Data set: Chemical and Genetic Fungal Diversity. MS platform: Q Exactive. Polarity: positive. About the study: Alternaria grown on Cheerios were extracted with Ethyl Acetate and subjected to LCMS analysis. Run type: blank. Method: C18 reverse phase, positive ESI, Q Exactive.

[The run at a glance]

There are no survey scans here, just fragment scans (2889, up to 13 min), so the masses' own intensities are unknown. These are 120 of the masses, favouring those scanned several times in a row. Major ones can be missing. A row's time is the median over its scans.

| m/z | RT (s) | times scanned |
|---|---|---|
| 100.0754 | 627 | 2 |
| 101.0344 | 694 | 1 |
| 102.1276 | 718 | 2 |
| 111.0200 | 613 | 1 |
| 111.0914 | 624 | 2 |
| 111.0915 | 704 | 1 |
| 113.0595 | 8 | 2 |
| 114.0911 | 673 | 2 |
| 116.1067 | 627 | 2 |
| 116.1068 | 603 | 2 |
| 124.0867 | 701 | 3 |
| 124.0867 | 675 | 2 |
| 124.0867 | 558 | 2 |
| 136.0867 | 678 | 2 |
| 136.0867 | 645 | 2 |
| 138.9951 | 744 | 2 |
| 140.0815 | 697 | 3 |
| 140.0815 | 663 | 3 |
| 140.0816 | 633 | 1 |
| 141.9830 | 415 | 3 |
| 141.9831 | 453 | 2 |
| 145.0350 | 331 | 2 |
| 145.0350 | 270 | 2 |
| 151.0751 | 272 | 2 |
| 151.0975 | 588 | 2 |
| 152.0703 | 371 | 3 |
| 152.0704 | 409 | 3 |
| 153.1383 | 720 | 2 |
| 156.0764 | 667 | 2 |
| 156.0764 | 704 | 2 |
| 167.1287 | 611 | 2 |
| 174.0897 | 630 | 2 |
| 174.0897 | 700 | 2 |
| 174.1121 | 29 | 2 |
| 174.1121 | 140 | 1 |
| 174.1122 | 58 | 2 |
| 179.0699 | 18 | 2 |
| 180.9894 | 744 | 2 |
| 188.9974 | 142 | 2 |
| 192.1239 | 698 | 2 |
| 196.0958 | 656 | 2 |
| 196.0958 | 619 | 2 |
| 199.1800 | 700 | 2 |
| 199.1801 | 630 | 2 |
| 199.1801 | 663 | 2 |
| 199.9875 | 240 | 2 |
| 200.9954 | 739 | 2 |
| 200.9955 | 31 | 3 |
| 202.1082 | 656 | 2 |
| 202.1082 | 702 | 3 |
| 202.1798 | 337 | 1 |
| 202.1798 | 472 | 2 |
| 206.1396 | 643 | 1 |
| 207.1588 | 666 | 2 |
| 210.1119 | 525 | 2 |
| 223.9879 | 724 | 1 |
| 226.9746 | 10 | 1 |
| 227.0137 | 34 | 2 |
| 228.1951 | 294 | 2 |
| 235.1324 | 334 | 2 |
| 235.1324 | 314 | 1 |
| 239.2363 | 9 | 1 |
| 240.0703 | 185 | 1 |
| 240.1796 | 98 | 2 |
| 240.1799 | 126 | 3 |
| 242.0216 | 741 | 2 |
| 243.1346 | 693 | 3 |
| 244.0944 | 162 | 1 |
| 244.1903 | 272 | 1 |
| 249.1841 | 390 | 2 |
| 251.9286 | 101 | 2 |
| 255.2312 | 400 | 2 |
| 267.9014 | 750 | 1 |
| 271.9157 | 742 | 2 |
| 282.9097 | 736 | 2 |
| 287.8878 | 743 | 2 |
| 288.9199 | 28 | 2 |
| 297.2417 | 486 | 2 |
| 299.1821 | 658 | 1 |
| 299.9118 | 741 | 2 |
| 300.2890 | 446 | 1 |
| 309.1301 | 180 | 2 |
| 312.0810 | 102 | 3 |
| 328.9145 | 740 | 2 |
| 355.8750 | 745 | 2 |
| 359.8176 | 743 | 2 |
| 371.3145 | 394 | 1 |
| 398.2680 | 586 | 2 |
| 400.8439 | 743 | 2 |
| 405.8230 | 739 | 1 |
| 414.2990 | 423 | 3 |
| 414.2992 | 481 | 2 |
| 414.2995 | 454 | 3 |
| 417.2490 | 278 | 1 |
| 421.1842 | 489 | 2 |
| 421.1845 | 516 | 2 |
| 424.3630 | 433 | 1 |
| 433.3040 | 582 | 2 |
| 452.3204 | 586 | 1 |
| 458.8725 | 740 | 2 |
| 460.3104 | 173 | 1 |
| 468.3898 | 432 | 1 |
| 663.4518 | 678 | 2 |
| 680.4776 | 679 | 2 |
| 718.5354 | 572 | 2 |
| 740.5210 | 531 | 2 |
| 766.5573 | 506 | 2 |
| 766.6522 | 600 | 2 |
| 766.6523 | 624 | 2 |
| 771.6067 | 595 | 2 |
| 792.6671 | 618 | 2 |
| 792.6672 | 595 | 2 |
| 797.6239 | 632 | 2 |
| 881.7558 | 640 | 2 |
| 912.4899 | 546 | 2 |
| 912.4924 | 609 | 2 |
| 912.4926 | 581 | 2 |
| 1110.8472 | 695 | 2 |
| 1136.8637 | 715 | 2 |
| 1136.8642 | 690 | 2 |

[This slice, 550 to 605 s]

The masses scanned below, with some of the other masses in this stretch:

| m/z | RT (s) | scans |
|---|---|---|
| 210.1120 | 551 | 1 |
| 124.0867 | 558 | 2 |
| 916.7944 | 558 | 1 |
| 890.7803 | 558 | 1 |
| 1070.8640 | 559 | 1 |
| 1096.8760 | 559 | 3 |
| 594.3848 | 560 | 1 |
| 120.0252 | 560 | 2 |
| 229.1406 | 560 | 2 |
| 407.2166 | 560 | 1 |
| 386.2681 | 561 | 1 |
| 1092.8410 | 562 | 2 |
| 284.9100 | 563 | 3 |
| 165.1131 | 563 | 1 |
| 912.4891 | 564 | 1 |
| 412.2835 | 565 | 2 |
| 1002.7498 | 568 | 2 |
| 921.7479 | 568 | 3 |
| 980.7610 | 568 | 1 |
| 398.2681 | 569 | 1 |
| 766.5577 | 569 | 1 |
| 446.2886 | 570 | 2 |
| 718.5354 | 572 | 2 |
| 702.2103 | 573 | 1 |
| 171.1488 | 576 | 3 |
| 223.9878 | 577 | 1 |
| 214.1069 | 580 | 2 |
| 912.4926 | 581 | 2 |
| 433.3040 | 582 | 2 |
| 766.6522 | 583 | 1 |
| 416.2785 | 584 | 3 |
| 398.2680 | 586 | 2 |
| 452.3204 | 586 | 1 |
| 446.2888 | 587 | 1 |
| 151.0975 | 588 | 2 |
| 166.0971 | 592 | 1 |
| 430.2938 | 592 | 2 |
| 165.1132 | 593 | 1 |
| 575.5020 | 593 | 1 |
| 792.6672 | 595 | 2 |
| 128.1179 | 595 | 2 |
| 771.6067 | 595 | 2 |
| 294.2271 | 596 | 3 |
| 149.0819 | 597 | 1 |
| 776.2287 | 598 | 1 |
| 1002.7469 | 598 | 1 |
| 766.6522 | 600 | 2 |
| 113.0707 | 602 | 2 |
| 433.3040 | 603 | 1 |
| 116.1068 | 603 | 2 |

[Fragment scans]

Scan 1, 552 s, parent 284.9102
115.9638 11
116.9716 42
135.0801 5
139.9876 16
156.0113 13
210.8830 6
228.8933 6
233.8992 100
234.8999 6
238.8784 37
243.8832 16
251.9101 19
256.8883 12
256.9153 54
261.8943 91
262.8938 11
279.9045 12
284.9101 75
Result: Reads as inorganic or metal-containing ion. Estimated probability 0.80.

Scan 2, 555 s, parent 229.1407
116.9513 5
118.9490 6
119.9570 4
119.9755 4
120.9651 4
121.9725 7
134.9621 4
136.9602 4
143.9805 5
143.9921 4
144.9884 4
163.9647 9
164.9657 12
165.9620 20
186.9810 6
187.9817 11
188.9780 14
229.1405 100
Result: Tentative composition C10H22NaO4+. Possibly formed in the source.

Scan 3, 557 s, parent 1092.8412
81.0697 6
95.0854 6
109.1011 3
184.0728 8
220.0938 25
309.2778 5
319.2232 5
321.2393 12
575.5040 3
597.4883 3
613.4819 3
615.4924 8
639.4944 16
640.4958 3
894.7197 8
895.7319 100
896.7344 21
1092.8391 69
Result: Low-mass fragments fit 95.0854 C7H11+, 81.0697 C6H9+. No formula scored well. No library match.

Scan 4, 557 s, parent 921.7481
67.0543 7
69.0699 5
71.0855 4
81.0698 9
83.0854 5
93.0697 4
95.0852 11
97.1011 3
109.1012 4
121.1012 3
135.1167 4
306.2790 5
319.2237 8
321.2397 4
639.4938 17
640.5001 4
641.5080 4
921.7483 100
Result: Tentative composition C57H102NaO7+.
Assigned peaks:
  67.0543 C5H7+
  69.0699 C5H9+
  71.0855 C5H11+
  81.0698 C6H9+
  83.0854 C6H11+
  93.0697 C7H9+
  95.0852 C7H11+
  97.1011 C7H13+
  109.1012 C8H13+
  121.1012 C9H13+
  135.1167 C10H15+
  319.2237 C18H32NaO3+
  321.2397 C18H34NaO3+
  639.4938 C39H68NaO5+
  641.5080 C39H70NaO5+
  921.7483 precursor

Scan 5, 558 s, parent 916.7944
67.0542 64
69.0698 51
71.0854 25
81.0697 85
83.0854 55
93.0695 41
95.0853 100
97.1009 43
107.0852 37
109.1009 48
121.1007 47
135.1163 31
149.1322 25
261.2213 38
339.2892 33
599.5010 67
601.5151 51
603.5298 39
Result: Tentative composition C57H106NO7+.
Assigned peaks:
  67.0542 C5H7+
  69.0698 C5H9+
  71.0854 C5H11+
  81.0697 C6H9+
  83.0854 C6H11+
  93.0695 C7H9+
  95.0853 C7H11+
  97.1009 C7H13+
  107.0852 C8H11+
  109.1009 C8H13+
  121.1007 C9H13+
  135.1163 C10H15+
  149.1322 C11H17+
  261.2213 C18H29O+
  339.2892 C21H39O3+
  599.5010 C39H67O4+

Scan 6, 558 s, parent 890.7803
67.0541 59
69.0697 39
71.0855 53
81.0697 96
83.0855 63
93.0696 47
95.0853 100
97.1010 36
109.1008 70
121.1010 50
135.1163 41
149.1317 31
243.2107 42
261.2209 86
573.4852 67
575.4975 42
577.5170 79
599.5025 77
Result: Tentative composition C55H104NO7+.
Assigned peaks:
  67.0541 C5H7+
  69.0697 C5H9+
  71.0855 C5H11+
  81.0697 C6H9+
  83.0855 C6H11+
  93.0696 C7H9+
  95.0853 C7H11+
  97.1010 C7H13+
  109.1008 C8H13+
  121.1010 C9H13+
  135.1163 C10H15+
  149.1317 C11H17+
  243.2107 C18H27+
  261.2209 C18H29O+
  573.4852 C37H65O4+
  577.5170 C37H69O4+

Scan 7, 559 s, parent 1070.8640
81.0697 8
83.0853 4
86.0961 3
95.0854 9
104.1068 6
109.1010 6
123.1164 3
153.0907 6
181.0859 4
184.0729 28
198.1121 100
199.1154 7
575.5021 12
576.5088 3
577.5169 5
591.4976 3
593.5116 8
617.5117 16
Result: Low-mass fragments fit 153.0907 C9H13O2+, 109.1010 C8H13+, 104.1068 C5H14NO+, 95.0854 C7H11+, 81.0697 C6H9+. No formula scored well. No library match.

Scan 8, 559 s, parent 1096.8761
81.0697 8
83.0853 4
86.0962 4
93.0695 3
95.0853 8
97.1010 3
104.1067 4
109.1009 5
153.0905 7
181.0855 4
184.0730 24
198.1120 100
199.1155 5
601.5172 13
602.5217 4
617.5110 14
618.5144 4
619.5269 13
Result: Low-mass fragments fit 95.0853 C7H11+, 81.0697 C6H9+. No formula scored well. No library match.

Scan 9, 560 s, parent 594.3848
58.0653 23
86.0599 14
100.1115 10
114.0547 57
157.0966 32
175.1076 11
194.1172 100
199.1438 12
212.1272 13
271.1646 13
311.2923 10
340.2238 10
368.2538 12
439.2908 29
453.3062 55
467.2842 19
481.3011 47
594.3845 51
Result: C30H52N5O7+; most likely C30H51N5O7 as [M+H]+. No structure assigned. Estimated probability 0.98. Likely class: Peptidomimetics.
Chance of each structure for C30H51N5O7 [M+H]+:
  Destruxin B, CCC(C)C1N=C(O)C2CCCN2C(=O)C(CC(C)C)OC(=O)CCN=C(O)C(C)N(C)C(=O)C(C(C)C)N(C)C1=O (10%)
  Bursaphelocide-B, CCC(C)C1N=C(O)C2CCCN2C(=O)C(C(C)CC)OC(=O)CCN=C(O)C(C)N(C)C(=O)C(C(C)C)N(C)C1=O (5%)
  none of these (85%)
Assigned peaks:
  58.0653 C3H8N+
  86.0599 C4H8NO+
  100.1115 C6H14N+
  114.0547 C5H8NO2+
  157.0966 C7H13N2O2+
  175.1076 C7H15N2O3+
  194.1172 C11H16NO2+
  199.1438 C10H19N2O2+
  212.1272 C11H18NO3+
  271.1646 C13H23N2O4+
  340.2238 C19H32O5+•
  368.2538 C19H34N3O4+
  439.2908 C22H39N4O5+
  453.3062 C23H41N4O5+
  467.2842 C23H39N4O6+
  481.3011 C24H41N4O6+
  594.3845 precursor

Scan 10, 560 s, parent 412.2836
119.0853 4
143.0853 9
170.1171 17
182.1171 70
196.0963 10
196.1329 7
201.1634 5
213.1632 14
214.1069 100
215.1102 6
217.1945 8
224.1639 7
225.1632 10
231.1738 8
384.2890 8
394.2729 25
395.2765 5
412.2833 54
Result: The ion is C26H38NO3+. Estimated probability 0.99. Likely class: Prenol lipids.
Assigned peaks:
  119.0853 C9H11+
  143.0853 C11H11+
  170.1171 C9H16NO2+
  182.1171 C10H16NO2+
  196.0963 C10H14NO3+
  196.1329 C11H18NO2+
  201.1634 C15H21+
  213.1632 C16H21+
  217.1945 C16H25+
  224.1639 C13H22NO2+
  225.1632 C17H21+
  231.1738 C16H23O+
  384.2890 C25H38NO2+
  394.2729 C26H36NO2+
  412.2833 precursor

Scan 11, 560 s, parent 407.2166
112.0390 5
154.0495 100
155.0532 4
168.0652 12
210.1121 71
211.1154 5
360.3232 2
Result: Low-mass fragments fit 168.0652 C8H10NO3+, 154.0495 C7H8NO3+. No formula scored well. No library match.

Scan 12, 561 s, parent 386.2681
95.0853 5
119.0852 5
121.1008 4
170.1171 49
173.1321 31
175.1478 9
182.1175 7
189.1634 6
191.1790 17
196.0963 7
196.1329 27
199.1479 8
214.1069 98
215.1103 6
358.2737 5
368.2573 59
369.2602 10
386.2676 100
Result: C24H36NO3+; most likely C24H35NO3 as [M+H]+. No structure assigned. Estimated probability 0.92.
Assigned peaks:
  95.0853 C7H11+
  119.0852 C9H11+
  121.1008 C9H13+
  170.1171 C9H16NO2+
  173.1321 C13H17+
  175.1478 C13H19+
  182.1175 C10H16NO2+
  189.1634 C14H21+
  191.1790 C14H23+
  196.0963 C10H14NO3+
  196.1329 C11H18NO2+
  199.1479 C15H19+
  358.2737 C23H36NO2+
  368.2573 C24H34NO2+
  386.2676 precursor

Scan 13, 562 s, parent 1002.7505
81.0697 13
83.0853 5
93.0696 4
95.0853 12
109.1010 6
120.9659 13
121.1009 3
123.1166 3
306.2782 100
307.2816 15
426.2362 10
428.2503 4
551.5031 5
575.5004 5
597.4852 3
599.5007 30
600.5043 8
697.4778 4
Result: Tentative composition C59H105NO9P+. Another ion of the same compound would help confirm this. Estimated probability 0.73.
Assigned peaks:
  81.0697 C6H9+
  83.0853 C6H11+
  95.0853 C7H11+
  109.1010 C8H13+
  306.2782 C20H36NO+
  575.5004 C37H67O4+
  599.5007 C39H67O4+
  697.4778 C39H70O8P+

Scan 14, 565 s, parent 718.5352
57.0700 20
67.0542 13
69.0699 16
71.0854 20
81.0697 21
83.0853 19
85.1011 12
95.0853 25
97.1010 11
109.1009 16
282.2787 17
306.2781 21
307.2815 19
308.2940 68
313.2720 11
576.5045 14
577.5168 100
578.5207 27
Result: Level 3: PE 34:1 | C39H76NO8P | [M+H]+.
Assigned peaks:
  57.0700 C4H9+
  67.0542 C5H7+
  69.0699 C5H9+
  71.0854 C5H11+
  81.0697 C6H9+
  83.0853 C6H11+
  85.1011 C6H13+
  95.0853 C7H11+
  97.1010 C7H13+
  109.1009 C8H13+
  282.2787 C18H36NO+
  306.2781 C20H36NO+
  308.2940 C20H38NO+
  313.2720 C19H37O3+
  577.5168 C37H69O4+

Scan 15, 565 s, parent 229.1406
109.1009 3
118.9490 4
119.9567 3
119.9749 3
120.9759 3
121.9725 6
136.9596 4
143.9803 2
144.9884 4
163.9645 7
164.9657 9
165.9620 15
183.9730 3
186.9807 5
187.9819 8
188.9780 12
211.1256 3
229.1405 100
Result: No formula scored well. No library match.

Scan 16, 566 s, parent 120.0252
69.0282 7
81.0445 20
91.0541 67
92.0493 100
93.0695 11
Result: No formula scored well. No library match.

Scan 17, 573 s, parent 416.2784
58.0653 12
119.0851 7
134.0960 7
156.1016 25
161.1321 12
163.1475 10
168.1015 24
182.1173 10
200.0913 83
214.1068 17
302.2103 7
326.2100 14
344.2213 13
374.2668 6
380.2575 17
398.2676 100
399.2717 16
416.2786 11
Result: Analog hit: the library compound | CCC(C)c1c(O)c(C(=O)C2C3C(C)CC(C)CC3C=CC2C2(C)OC2C)c(O)n1C | [M+H]+ | delta -14.0157 | -CH2. So [M+H]+ of C25H37NO4. Suggests one CH2 fewer (demethylated form or lower homolog). Treat the relationship as a lead only.
Assigned peaks:
  119.0851 C9H11+
  156.1016 C8H14NO2+
  161.1321 C12H17+
  163.1475 C12H19+
  168.1015 C9H14NO2+
  182.1173 C10H16NO2+
  200.0913 C9H14NO4+
  214.1068 C10H16NO4+
  302.2103 C19H28NO2+
  326.2100 C21H28NO2+
  344.2213 C21H30NO3+
  374.2668 C23H36NO3+
  380.2575 C25H34NO2+
  398.2676 C25H36NO3+
  416.2786 precursor

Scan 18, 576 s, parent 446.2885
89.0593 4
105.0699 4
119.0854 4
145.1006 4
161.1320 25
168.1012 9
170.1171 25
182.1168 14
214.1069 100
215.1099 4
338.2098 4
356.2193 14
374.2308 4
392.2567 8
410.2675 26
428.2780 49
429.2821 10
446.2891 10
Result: Level 3: related to the [M+H]+ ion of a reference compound, CCC(C)c1c(O)c(C(=O)C2C3C(C)CC(C)CC3C=CC2C2(C)OC2C)c(O)n1C, with +O (+15.9949 Da). Formula C26H39NO5, [M+H]+. Most simply an extra oxygen (hydroxylated or oxidized form), position undetermined. The scaffold is a hypothesis.
Assigned peaks:
  105.0699 C8H9+
  119.0854 C9H11+
  145.1006 C11H13+
  161.1320 C12H17+
  168.1012 C9H14NO2+
  170.1171 C9H16NO2+
  182.1168 C10H16NO2+
  214.1069 C10H16NO4+
  374.2308 C22H32NO4+
  410.2675 C26H36NO3+
  428.2780 C26H38NO4+
  446.2891 precursor

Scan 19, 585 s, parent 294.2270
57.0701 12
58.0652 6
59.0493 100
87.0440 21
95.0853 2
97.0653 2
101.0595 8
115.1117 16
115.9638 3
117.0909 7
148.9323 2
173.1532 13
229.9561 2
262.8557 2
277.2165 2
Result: C14H32NO5+; most likely C14H28O5 as [M+NH4]+. No structure assigned. Estimated probability 0.96.
Assigned peaks:
  57.0701 C4H9+
  59.0493 C3H7O+
  87.0440 C4H7O2+
  101.0595 C5H9O2+
  115.1117 C7H15O+
  117.0909 C6H13O2+
  173.1532 C10H21O2+

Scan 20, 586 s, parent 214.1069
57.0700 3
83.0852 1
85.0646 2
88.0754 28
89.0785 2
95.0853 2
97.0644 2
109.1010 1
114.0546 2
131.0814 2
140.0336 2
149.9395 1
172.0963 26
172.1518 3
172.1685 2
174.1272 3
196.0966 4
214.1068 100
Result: Tentative composition C10H16NO4+. Estimated probability 0.63.
Assigned peaks:
  57.0700 C4H9+
  83.0852 C6H11+
  85.0646 C5H9O+
  88.0754 C4H10NO+
  95.0853 C7H11+
  97.0644 C6H9O+
  114.0546 C5H8NO2+
  140.0336 C6H6NO3+
  172.0963 C8H14NO3+
  196.0966 C10H14NO3+
  214.1068 precursor

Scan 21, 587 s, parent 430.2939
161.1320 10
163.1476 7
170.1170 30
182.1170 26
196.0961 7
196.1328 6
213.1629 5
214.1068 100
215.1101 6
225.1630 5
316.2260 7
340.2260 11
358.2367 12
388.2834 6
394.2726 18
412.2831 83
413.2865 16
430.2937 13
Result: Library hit: CCC(C)c1c(O)c(C(=O)C2C3C(C)CC(C)CC3C=CC2C2(C)OC2C)c(O)n1C; C26H39NO4; [M+H]+.
Assigned peaks:
  161.1320 C12H17+
  163.1476 C12H19+
  170.1170 C9H16NO2+
  182.1170 C10H16NO2+
  196.0961 C10H14NO3+
  196.1328 C11H18NO2+
  213.1629 C16H21+
  214.1068 C10H16NO4+
  225.1630 C17H21+
  316.2260 C20H30NO2+
  340.2260 C22H30NO2+
  358.2367 C22H32NO3+
  388.2834 C24H38NO3+
  394.2726 C26H36NO2+
  412.2831 C26H38NO3+
  430.2937 precursor

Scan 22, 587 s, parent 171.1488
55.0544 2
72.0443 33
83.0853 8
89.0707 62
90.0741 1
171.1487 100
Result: C9H19N2O+; most likely C9H18N2O as [M+H]+. No structure assigned. Estimated probability 0.90.
Chance of each structure for C9H18N2O [M+H]+:
  3-Cyclohexyl-1,1-dimethylurea, CN(C)C(=O)NC1CCCCC1 (28%)
  none of these (72%)
Assigned peaks:
  72.0443 C3H6NO+
  83.0853 C6H11+
  89.0707 C3H9N2O+
  171.1487 precursor

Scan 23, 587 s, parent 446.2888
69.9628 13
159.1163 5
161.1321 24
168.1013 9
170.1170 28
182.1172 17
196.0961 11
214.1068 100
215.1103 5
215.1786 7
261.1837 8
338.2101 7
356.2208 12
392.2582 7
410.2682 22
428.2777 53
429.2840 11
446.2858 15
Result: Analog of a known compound (CCC(C)c1c(O)c(C(=O)C2C3C(C)CC(C)CC3C=CC2C2(C)OC2C)c(O)n1C); mass difference +15.9949, +O. Likely C26H39NO5, observed as [M+H]+. Likely change: an extra oxygen (hydroxylated or oxidized form). The formula is firmer than the structure.
Assigned peaks:
  159.1163 C12H15+
  161.1321 C12H17+
  168.1013 C9H14NO2+
  170.1170 C9H16NO2+
  182.1172 C10H16NO2+
  196.0961 C10H14NO3+
  214.1068 C10H16NO4+
  215.1786 C16H23+
  261.1837 C17H25O2+
  356.2208 C22H30NO3+
  410.2682 C26H36NO3+
  428.2777 C26H38NO4+
  446.2858 precursor

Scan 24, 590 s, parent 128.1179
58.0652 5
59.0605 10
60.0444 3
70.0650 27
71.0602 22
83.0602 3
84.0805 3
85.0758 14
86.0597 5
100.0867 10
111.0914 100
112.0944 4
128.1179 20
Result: The ion is C6H14N3+. Estimated probability 1.00.
Chance of each structure for C6H13N3 [M+H]+:
  2-(2-methyl-4,5-dihydroimidazol-1-yl)ethanamine, CC1=NCCN1CCN (10%)
  none of these (90%)
Assigned peaks:
  58.0652 C3H8N+
  59.0605 C2H7N2+
  70.0650 C4H8N+
  71.0602 C3H7N2+
  85.0758 C4H9N2+
  100.0867 C4H10N3+
  111.0914 C6H11N2+
  128.1179 precursor

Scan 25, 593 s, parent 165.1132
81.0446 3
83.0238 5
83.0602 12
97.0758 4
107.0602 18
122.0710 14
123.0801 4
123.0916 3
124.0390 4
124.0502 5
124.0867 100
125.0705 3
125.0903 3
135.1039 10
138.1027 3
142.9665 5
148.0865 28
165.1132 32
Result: The ion is C8H13N4+. Estimated probability 1.00.
Assigned peaks:
  83.0602 C4H7N2+
  107.0602 C6H7N2+
  122.0710 C6H8N3+
  124.0867 C6H10N3+
  148.0865 C8H10N3+
  165.1132 precursor

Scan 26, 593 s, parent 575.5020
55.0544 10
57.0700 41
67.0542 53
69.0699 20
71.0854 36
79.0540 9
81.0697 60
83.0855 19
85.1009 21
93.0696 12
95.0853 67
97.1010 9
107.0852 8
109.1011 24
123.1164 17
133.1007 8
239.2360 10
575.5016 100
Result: The ion is C37H67O4+. Estimated probability 1.00. Likely class: Glycerolipids.
Assigned peaks:
  55.0544 C4H7+
  57.0700 C4H9+
  67.0542 C5H7+
  69.0699 C5H9+
  71.0854 C5H11+
  79.0540 C6H7+
  81.0697 C6H9+
  83.0855 C6H11+
  85.1009 C6H13+
  93.0696 C7H9+
  95.0853 C7H11+
  97.1010 C7H13+
  107.0852 C8H11+
  109.1011 C8H13+
  123.1164 C9H15+
  133.1007 C10H13+
  239.2360 C16H31O+
  575.5016 precursor

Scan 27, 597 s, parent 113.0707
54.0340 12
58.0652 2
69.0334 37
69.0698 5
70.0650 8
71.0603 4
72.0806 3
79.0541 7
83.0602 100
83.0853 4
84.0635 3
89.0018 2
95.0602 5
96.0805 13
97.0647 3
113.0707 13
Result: The ion is C5H9N2O+. Estimated probability 1.00.
Chance of each structure for C5H8N2O [M+H]+:
  2H-pyrimidin-1-ylmethanol, OCN1C=CC=NC1 (11%)
  none of these (89%)
Assigned peaks:
  54.0340 C3H4N+
  69.0334 C4H5O+
  70.0650 C4H8N+
  83.0602 C4H7N2+
  95.0602 C5H7N2+
  113.0707 precursor

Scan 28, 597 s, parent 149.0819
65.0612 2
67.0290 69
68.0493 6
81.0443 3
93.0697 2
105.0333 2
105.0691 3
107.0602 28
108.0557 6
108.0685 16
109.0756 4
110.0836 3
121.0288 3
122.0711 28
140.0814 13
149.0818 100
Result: The ion is C7H9N4+. Estimated probability 1.00.
Assigned peaks:
  67.0290 C3H3N2+
  68.0493 C4H6N+
  81.0443 C4H5N2+
  107.0602 C6H7N2+
  108.0557 C5H6N3+
  108.0685 C6H8N2+•
  109.0756 C6H9N2+
  122.0711 C6H8N3+
  149.0818 precursor

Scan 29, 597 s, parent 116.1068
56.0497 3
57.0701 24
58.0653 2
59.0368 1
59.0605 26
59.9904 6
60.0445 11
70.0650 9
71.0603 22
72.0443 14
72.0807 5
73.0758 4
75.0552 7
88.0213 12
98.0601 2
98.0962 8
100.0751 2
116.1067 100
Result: The ion is C6H14NO+.

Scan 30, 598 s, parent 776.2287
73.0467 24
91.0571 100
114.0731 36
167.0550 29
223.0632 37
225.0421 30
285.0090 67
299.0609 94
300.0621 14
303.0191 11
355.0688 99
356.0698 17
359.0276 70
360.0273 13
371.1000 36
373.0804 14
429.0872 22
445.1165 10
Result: Reads as siloxane background ion. Estimated probability 0.95.

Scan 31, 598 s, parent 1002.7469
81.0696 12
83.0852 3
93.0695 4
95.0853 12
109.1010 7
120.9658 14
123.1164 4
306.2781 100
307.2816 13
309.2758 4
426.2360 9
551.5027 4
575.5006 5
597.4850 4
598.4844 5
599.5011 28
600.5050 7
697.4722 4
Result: Low-mass fragments fit 109.1010 C8H13+, 95.0853 C7H11+, 81.0696 C6H9+. No formula scored well. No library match.

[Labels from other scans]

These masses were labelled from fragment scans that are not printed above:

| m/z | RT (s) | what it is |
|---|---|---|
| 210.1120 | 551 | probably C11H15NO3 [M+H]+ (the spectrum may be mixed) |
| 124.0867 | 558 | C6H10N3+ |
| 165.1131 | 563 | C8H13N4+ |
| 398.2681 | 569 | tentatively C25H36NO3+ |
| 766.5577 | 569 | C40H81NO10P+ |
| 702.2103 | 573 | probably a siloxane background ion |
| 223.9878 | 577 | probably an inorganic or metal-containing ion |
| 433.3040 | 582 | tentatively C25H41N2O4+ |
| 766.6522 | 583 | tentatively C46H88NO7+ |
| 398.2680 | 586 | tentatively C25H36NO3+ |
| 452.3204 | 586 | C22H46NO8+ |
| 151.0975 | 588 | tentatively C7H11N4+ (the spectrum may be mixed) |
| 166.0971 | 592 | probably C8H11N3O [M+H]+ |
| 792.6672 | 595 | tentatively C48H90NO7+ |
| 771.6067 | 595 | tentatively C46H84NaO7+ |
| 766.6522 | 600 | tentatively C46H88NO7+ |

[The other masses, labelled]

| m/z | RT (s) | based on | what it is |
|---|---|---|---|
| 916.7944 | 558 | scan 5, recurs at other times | tentatively C57H106NO7+ (perhaps background, or a peak's tail) |
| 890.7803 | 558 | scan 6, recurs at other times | tentatively C55H104NO7+ (perhaps background, or a peak's tail) |
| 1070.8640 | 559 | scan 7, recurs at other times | unknown (perhaps background, or a peak's tail) |
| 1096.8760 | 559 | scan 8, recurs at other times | unknown (perhaps background, or a peak's tail) |
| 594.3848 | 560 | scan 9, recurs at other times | probably C30H51N5O7 [M+H]+ (perhaps background, or a peak's tail) |
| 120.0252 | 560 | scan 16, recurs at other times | unknown (perhaps background, or a peak's tail) |
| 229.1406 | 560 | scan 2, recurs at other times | tentatively C10H22NaO4+ (perhaps background, or a peak's tail) |
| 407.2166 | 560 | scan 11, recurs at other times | unknown (perhaps background, or a peak's tail) |
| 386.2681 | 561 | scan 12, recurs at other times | probably C24H35NO3 [M+H]+ (perhaps background, or a peak's tail) |
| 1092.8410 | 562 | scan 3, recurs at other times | unknown (perhaps background, or a peak's tail) |
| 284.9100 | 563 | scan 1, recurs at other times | probably an inorganic or metal-containing ion (perhaps background, or a peak's tail) |
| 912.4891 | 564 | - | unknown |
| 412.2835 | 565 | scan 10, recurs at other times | C26H38NO3+ (perhaps background, or a peak's tail) |
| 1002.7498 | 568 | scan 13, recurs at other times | tentatively C59H105NO9P+ (perhaps background, or a peak's tail) |
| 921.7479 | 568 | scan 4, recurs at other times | tentatively C57H102NaO7+ (perhaps background, or a peak's tail) |
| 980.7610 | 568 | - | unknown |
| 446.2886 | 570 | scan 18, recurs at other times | probably C26H39NO5 [M+H]+ (perhaps background, or a peak's tail) |
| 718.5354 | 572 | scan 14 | PE 34:1, C39H76NO8P [M+H]+ |
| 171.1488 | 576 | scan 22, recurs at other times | probably C9H18N2O [M+H]+ (perhaps background, or a peak's tail) |
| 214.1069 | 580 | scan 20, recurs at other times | tentatively C10H16NO4+ (perhaps background, or a peak's tail) |
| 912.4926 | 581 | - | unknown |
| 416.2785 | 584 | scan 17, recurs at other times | probably C25H37NO4 [M+H]+ (perhaps background, or a peak's tail) |
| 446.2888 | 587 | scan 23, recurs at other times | probably C26H39NO5 [M+H]+ (perhaps background, or a peak's tail) |
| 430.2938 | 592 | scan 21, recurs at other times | putatively CCC(C)c1c(O)c(C(=O)C2C3C(C)CC(C)CC3C=CC2C2(C)OC2C)c(O)n1C, C26H39NO4 [M+H]+ (perhaps background, or a peak's tail) |
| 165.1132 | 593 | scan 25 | C8H13N4+ |
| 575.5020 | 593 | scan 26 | C37H67O4+ |
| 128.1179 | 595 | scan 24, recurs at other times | C6H14N3+ (perhaps background, or a peak's tail) |
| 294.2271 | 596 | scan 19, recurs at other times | probably C14H28O5 [M+NH4]+ (perhaps background, or a peak's tail) |
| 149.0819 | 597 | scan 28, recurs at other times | C7H9N4+ (perhaps background, or a peak's tail) |
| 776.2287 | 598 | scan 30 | probably a siloxane background ion |
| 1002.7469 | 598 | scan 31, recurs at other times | unknown (perhaps background, or a peak's tail) |
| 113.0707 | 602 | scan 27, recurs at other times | C5H9N2O+ (perhaps background, or a peak's tail) |
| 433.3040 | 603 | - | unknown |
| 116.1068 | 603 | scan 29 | probably C6H14NO+ |